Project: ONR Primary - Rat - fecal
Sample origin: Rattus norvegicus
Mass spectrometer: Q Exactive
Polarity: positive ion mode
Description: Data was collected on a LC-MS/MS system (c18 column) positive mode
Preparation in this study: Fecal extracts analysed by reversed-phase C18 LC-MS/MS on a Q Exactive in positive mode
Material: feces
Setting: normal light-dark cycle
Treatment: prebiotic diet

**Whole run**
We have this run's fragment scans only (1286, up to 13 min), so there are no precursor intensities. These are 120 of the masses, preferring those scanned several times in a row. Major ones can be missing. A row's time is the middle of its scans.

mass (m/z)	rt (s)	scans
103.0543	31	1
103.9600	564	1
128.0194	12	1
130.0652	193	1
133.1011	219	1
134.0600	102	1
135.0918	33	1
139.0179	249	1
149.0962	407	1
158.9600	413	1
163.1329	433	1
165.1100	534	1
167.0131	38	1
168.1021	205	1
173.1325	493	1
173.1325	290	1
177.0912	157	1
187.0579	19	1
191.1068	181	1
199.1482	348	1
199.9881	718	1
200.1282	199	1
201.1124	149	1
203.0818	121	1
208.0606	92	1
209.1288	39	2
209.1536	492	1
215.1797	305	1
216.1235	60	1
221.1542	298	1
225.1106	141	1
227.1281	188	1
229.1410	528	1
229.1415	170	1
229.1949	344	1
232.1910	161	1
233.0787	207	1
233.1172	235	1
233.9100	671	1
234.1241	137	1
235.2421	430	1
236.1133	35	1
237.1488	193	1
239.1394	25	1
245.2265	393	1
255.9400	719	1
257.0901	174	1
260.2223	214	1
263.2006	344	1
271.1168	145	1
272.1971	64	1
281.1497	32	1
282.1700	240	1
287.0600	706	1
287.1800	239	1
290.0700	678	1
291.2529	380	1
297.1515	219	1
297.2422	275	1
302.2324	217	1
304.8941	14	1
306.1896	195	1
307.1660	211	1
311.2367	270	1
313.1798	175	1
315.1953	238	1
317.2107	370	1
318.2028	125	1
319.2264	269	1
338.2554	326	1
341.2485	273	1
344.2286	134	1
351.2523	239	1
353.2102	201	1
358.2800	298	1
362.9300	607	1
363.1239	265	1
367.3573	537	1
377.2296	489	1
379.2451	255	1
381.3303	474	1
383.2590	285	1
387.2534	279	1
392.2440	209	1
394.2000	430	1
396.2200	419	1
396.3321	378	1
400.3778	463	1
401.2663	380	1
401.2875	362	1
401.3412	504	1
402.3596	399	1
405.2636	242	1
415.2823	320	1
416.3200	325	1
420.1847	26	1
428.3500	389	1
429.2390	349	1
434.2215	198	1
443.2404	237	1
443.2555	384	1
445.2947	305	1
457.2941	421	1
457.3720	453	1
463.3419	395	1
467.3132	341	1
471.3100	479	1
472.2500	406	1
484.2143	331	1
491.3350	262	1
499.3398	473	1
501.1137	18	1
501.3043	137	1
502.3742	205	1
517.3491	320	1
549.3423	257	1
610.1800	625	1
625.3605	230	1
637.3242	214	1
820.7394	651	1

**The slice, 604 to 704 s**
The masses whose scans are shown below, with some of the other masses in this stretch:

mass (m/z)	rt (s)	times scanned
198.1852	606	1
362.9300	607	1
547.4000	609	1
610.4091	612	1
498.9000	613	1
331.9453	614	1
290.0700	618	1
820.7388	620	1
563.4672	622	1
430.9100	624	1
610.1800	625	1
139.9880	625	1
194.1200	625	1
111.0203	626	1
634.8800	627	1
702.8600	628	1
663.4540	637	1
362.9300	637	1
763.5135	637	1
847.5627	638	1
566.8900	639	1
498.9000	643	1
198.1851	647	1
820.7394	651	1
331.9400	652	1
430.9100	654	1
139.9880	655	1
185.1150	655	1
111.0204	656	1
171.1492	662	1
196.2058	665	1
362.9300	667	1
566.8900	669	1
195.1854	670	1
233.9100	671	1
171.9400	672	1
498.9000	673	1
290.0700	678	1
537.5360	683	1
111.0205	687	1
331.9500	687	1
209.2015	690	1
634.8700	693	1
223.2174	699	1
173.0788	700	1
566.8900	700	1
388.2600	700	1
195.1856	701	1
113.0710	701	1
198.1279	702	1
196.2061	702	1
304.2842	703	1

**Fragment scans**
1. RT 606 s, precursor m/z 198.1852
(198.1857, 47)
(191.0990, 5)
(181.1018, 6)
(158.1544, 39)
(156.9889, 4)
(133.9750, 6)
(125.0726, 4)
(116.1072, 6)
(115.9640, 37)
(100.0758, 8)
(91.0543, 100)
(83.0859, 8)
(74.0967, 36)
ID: Ion C12H24NO+, likely [M+H]+ of C12H23NO; structure open. Confidence 0.77.
Annotated peaks: 74.0967 C4H12N+; 83.0859 C6H11+; 91.0543 C7H7+; 100.0758 C5H10NO+; 116.1072 C6H14NO+; 158.1544 C9H20NO+; 198.1857 precursor

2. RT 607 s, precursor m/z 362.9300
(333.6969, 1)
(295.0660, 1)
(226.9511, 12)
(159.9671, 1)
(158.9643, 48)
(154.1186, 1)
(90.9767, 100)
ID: Likely salt cluster ion. Confidence 0.97.

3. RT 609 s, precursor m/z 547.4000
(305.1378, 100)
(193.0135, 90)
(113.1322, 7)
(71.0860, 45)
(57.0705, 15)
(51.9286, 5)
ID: Ion C33H55O6+, likely [M+H]+ of C33H54O6; structure open. Confidence 1.00. Likely class: Benzene and substituted derivatives.
Annotated peaks: 57.0705 C4H9+; 71.0860 C5H11+; 113.1322 C8H17+; 193.0135 C9H5O5+; 305.1378 C17H21O5+

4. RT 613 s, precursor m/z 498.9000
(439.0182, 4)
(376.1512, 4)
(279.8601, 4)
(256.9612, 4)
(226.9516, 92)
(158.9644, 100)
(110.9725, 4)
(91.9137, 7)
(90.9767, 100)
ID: Likely salt cluster ion. Confidence 0.96.

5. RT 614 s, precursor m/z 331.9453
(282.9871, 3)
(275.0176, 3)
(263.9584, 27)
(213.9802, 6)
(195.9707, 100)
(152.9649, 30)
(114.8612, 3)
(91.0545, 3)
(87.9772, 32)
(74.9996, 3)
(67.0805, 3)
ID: Likely inorganic or metal-containing ion. Confidence 0.80.

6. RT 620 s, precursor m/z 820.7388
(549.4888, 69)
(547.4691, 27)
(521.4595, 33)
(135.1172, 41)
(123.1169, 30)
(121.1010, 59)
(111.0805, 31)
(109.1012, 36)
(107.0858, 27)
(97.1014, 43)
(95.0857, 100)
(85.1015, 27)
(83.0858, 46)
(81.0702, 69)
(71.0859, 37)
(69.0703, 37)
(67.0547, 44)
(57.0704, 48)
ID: Level 3: TG 48:2 | C51H94O6 | [M+NH4]+. Sum composition; the individual chains are not resolved.
Annotated peaks: 57.0704 C4H9+; 67.0547 C5H7+; 69.0703 C5H9+; 71.0859 C5H11+; 81.0702 C6H9+; 83.0858 C6H11+; 85.1015 C6H13+; 95.0857 C7H11+; 97.1014 C7H13+; 107.0858 C8H11+; 109.1012 C8H13+; 111.0805 C7H11O+; 121.1010 C9H13+; 123.1169 C9H15+; 135.1172 C10H15+; 521.4595 C33H61O4+; 549.4888 C35H65O4+

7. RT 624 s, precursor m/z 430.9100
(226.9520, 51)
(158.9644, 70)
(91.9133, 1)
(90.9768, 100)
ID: Likely salt cluster ion. Confidence 0.80.

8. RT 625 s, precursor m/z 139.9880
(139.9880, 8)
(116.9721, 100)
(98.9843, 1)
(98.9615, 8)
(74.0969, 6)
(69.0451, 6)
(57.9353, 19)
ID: Likely inorganic or metal-containing ion. A better scan would help confirm this. Confidence 0.78.

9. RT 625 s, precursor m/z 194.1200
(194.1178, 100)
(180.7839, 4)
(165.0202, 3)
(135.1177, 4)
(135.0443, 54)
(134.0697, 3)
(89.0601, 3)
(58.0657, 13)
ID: Ion C11H16NO2+, likely [M+H]+ of C11H15NO2; structure open. Confidence 0.81.
Possible structures for C11H15NO2 [M+H]+ (probability): Butyl 4-aminobenzoate, CCCCOC(=O)c1ccc(N)cc1, p=0.20; pentyl pyridine-4-carboxylate, CCCCCOC(=O)c1ccncc1, p=0.04; something else, p=0.76
Annotated peaks: 58.0657 C3H8N+; 135.0443 C8H7O2+; 135.1177 C10H15+; 194.1178 precursor

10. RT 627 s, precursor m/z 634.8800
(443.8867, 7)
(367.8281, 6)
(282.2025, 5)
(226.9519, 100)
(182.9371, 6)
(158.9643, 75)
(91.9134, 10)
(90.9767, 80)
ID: Likely salt cluster ion. Confidence 0.80.

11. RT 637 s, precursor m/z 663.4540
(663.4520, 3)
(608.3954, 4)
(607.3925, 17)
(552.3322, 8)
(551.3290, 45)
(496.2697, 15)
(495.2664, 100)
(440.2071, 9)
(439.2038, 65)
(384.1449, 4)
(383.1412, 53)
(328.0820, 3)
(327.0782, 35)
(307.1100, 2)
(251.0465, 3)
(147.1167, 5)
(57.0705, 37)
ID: Likely Tris(2,4-di-tert-butylphenyl)phosphate, CC(C)(C)c1ccc(OP(=O)(Oc2ccc(C(C)(C)C)cc2C(C)(C)C)Oc2ccc(C(C)(C)C)cc2C(C)(C)C)c(C(C)(C)C)c1 (C42H63O4P, [M+H]+). Confidence 0.82. Likely class: Organic phosphoric acids and derivatives.
Possible structures for C42H63O4P [M+H]+ (probability): Tris(2,4-di-tert-butylphenyl)phosphate, CC(C)(C)c1ccc(OP(=O)(Oc2ccc(C(C)(C)C)cc2C(C)(C)C)Oc2ccc(C(C)(C)C)cc2C(C)(C)C)c(C(C)(C)C)c1, p=0.82; something else, p=0.18
Annotated peaks: 57.0705 C4H9+ from *C(C)(C)C; 147.1167 C11H15+; 327.0782 C18H16O4P+; 383.1412 C22H24O4P+; 439.2038 C26H32O4P+; 495.2664 C30H40O4P+; 551.3290 C34H48O4P+; 607.3925 C38H56O4P+; 663.4520 precursor

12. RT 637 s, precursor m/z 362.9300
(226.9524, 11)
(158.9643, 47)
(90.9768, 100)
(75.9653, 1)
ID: Likely salt cluster ion. Confidence 0.97.

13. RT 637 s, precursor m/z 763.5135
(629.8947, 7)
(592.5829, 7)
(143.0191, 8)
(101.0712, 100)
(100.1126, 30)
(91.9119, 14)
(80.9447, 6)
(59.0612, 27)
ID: Small ions: 101.0712 C4H9N2O+, 100.1126 C6H14N+, 59.0612 C2H7N2+.

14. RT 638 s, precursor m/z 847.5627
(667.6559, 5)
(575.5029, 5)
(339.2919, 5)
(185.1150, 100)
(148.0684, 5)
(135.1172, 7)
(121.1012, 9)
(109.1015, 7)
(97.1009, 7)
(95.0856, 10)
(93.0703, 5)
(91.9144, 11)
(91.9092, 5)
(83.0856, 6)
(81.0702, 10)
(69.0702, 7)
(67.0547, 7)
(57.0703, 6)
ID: Small ions: 135.1172 C10H15+, 121.1012 C9H13+, 109.1015 C8H13+, 97.1009 C7H13+, 95.0856 C7H11+, 93.0703 C7H9+, 83.0856 C6H11+, 81.0702 C6H9+, 69.0702 C5H9+, 67.0547 C5H7+, 57.0703 C4H9+.

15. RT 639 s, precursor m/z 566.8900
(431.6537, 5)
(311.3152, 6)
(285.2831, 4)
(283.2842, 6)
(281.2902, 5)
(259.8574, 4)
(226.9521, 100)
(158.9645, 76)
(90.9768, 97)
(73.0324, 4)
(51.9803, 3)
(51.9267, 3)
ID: Likely salt cluster ion. Confidence 0.80.

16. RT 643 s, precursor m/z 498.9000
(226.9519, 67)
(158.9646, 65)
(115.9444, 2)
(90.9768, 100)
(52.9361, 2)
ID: Likely salt cluster ion. Confidence 0.96.

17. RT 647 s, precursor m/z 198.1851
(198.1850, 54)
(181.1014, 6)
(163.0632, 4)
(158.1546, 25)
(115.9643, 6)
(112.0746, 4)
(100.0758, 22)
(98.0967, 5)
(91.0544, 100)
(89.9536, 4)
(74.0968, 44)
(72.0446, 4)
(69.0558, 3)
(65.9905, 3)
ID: Ion C12H24NO+, likely [M+H]+ of C12H23NO; structure open. Confidence 0.78.
Annotated peaks: 74.0968 C4H12N+; 91.0544 C7H7+; 98.0967 C6H12N+; 100.0758 C5H10NO+; 158.1546 C9H20NO+; 198.1850 precursor

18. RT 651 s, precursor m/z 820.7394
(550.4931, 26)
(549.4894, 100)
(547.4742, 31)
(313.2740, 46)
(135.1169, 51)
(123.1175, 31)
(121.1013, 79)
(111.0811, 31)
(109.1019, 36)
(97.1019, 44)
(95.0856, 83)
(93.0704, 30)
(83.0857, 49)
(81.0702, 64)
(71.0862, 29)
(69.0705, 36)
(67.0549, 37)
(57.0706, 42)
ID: Lipid: TG 48:2 (C51H94O6, [M+NH4]+). Sum composition; the individual chains are not resolved.
Annotated peaks: 57.0706 C4H9+; 67.0549 C5H7+; 69.0705 C5H9+; 71.0862 C5H11+; 81.0702 C6H9+; 83.0857 C6H11+; 93.0704 C7H9+; 95.0856 C7H11+; 97.1019 C7H13+; 109.1019 C8H13+; 111.0811 C7H11O+; 121.1013 C9H13+; 123.1175 C9H15+; 135.1169 C10H15+; 313.2740 C19H37O3+; 547.4742 C35H63O4+; 549.4894 C35H65O4+

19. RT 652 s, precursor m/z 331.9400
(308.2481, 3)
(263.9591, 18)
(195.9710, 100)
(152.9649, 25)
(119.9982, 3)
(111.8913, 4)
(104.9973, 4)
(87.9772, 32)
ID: Likely inorganic or metal-containing ion. Confidence 0.80.

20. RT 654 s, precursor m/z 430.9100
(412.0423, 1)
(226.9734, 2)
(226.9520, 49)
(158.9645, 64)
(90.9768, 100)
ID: Likely salt cluster ion. Confidence 0.80.

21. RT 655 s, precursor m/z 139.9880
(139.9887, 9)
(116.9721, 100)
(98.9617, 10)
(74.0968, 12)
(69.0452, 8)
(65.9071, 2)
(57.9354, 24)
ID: Likely inorganic or metal-containing ion. A better scan would help confirm this. Confidence 0.78.

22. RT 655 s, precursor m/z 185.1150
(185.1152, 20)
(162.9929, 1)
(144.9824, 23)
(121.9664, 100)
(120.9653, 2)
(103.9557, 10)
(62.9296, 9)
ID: Likely inorganic or metal-containing ion. Confidence 0.80.

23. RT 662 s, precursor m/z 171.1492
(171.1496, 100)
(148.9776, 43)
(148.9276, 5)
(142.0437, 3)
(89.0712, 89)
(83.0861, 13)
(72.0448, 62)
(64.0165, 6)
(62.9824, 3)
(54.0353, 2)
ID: Ion C9H19N2O+, likely [M+H]+ of C9H18N2O; structure open. Confidence 0.88.
Possible structures for C9H18N2O [M+H]+ (probability): 3-Cyclohexyl-1,1-dimethylurea, CN(C)C(=O)NC1CCCCC1, p=0.27; something else, p=0.73
Annotated peaks: 72.0448 C3H6NO+; 83.0861 C6H11+; 89.0712 C3H9N2O+; 171.1496 precursor

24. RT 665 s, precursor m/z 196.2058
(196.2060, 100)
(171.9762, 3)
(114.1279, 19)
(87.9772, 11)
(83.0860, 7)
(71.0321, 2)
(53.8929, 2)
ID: Tentatively N,N-Dicyclohexylmethylamine, CN(C1CCCCC1)C1CCCCC1 (C13H25N, [M+H]+). Confidence 0.56. Likely class: Organonitrogen compounds. A better scan would help confirm this.
Possible structures for C13H25N [M+H]+ (probability): N,N-Dicyclohexylmethylamine, CN(C1CCCCC1)C1CCCCC1, p=0.56; N-hept-6-enylcyclohexanamine, C=CCCCCCNC1CCCCC1, p=0.07; something else, p=0.37
Annotated peaks: 83.0860 C6H11+; 114.1279 C7H16N+; 196.2060 precursor

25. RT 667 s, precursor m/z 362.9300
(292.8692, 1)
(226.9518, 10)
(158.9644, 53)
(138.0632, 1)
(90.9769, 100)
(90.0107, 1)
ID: Likely salt cluster ion. Confidence 0.97.

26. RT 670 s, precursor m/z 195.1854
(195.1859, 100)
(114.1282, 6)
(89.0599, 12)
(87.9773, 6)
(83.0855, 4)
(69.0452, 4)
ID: Ion formula C12H23N2+; adduct and structure open.

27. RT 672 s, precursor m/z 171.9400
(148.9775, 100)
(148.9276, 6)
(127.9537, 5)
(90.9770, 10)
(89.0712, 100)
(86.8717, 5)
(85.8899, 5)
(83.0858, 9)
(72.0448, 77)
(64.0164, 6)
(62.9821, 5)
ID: Unknown.

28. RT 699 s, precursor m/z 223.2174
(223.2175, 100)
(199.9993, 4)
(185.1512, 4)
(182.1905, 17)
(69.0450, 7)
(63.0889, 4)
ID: Ion formula C14H27N2+; adduct and structure open. Confidence 0.92.
Annotated peaks: 69.0450 C3H5N2+; 182.1905 C12H24N+; 223.2175 precursor

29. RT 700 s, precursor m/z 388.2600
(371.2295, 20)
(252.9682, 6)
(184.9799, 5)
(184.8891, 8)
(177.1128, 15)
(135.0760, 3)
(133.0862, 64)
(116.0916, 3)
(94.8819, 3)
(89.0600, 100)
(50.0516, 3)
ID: Tentative formulas, best first: C20H39NO4P+, score 0.09. Small ions: 133.0862 C6H13O3+, 89.0600 C4H9O2+.

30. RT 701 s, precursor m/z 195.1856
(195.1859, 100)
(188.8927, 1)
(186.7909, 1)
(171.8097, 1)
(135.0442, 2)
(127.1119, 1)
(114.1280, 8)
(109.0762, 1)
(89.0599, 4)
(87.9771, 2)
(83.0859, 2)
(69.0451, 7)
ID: Ion formula C12H23N2+; adduct and structure open. Confidence 0.97.
Annotated peaks: 69.0451 C3H5N2+; 83.0859 C6H11+; 109.0762 C6H9N2+; 114.1280 C7H16N+; 195.1859 precursor

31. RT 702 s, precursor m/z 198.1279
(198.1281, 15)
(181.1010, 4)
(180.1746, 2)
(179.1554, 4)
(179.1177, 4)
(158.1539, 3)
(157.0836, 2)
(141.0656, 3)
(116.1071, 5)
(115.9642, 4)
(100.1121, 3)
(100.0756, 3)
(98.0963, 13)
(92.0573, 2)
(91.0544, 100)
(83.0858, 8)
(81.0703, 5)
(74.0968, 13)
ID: Ion formula C14H16N+; adduct and structure open. Confidence 1.00. Likely class: Benzene and substituted derivatives.
Annotated peaks: 81.0703 C6H9+; 83.0858 C6H11+; 91.0544 C7H7+; 98.0963 C6H12N+; 198.1281 precursor

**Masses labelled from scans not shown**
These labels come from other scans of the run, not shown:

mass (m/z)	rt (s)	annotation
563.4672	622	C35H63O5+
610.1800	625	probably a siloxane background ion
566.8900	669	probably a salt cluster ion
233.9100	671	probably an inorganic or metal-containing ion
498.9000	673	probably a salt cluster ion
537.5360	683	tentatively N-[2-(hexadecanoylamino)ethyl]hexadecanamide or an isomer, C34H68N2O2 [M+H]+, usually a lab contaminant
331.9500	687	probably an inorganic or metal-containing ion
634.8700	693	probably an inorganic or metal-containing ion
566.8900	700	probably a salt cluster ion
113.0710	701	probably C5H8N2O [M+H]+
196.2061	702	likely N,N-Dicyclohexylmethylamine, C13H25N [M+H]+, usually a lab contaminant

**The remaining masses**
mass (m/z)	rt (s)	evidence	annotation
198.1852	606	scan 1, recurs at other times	probably C12H23NO [M+H]+ (perhaps background, or a peak's tail)
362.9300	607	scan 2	probably a salt cluster ion
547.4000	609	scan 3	probably C33H54O6 [M+H]+
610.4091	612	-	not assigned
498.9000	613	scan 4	probably a salt cluster ion
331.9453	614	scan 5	probably an inorganic or metal-containing ion
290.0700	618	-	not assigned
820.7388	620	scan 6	TG 48:2, C51H94O6 [M+NH4]+
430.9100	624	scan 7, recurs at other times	probably a salt cluster ion (perhaps background, or a peak's tail)
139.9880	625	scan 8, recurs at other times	probably an inorganic or metal-containing ion (perhaps background, or a peak's tail)
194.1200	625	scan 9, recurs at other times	probably C11H15NO2 [M+H]+ (perhaps background, or a peak's tail)
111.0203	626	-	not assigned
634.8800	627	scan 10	probably a salt cluster ion
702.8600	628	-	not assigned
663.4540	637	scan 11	likely Tris(2,4-di-tert-butylphenyl)phosphate, C42H63O4P [M+H]+, usually a lab contaminant
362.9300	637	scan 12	probably a salt cluster ion
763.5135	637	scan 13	not assigned
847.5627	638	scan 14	not assigned
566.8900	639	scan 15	probably a salt cluster ion
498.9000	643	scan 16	probably a salt cluster ion
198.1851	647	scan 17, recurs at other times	probably C12H23NO [M+H]+ (perhaps background, or a peak's tail)
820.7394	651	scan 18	TG 48:2, C51H94O6 [M+NH4]+
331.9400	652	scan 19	probably an inorganic or metal-containing ion
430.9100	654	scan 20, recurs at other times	probably a salt cluster ion (perhaps background, or a peak's tail)
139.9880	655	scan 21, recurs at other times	probably an inorganic or metal-containing ion (perhaps background, or a peak's tail)
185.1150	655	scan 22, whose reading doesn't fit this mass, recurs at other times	not assigned (perhaps background, or a peak's tail)
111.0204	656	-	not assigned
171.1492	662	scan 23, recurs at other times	probably C9H18N2O [M+H]+ (perhaps background, or a peak's tail)
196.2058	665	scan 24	tentatively N,N-Dicyclohexylmethylamine, C13H25N [M+H]+, usually a lab contaminant
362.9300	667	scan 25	probably a salt cluster ion
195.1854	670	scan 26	probably C12H23N2+
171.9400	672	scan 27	not assigned
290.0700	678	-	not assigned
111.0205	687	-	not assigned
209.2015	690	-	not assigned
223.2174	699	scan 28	C14H27N2+
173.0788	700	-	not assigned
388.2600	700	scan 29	not assigned
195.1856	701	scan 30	C12H23N2+
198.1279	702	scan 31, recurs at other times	C14H16N+ (perhaps background, or a peak's tail)
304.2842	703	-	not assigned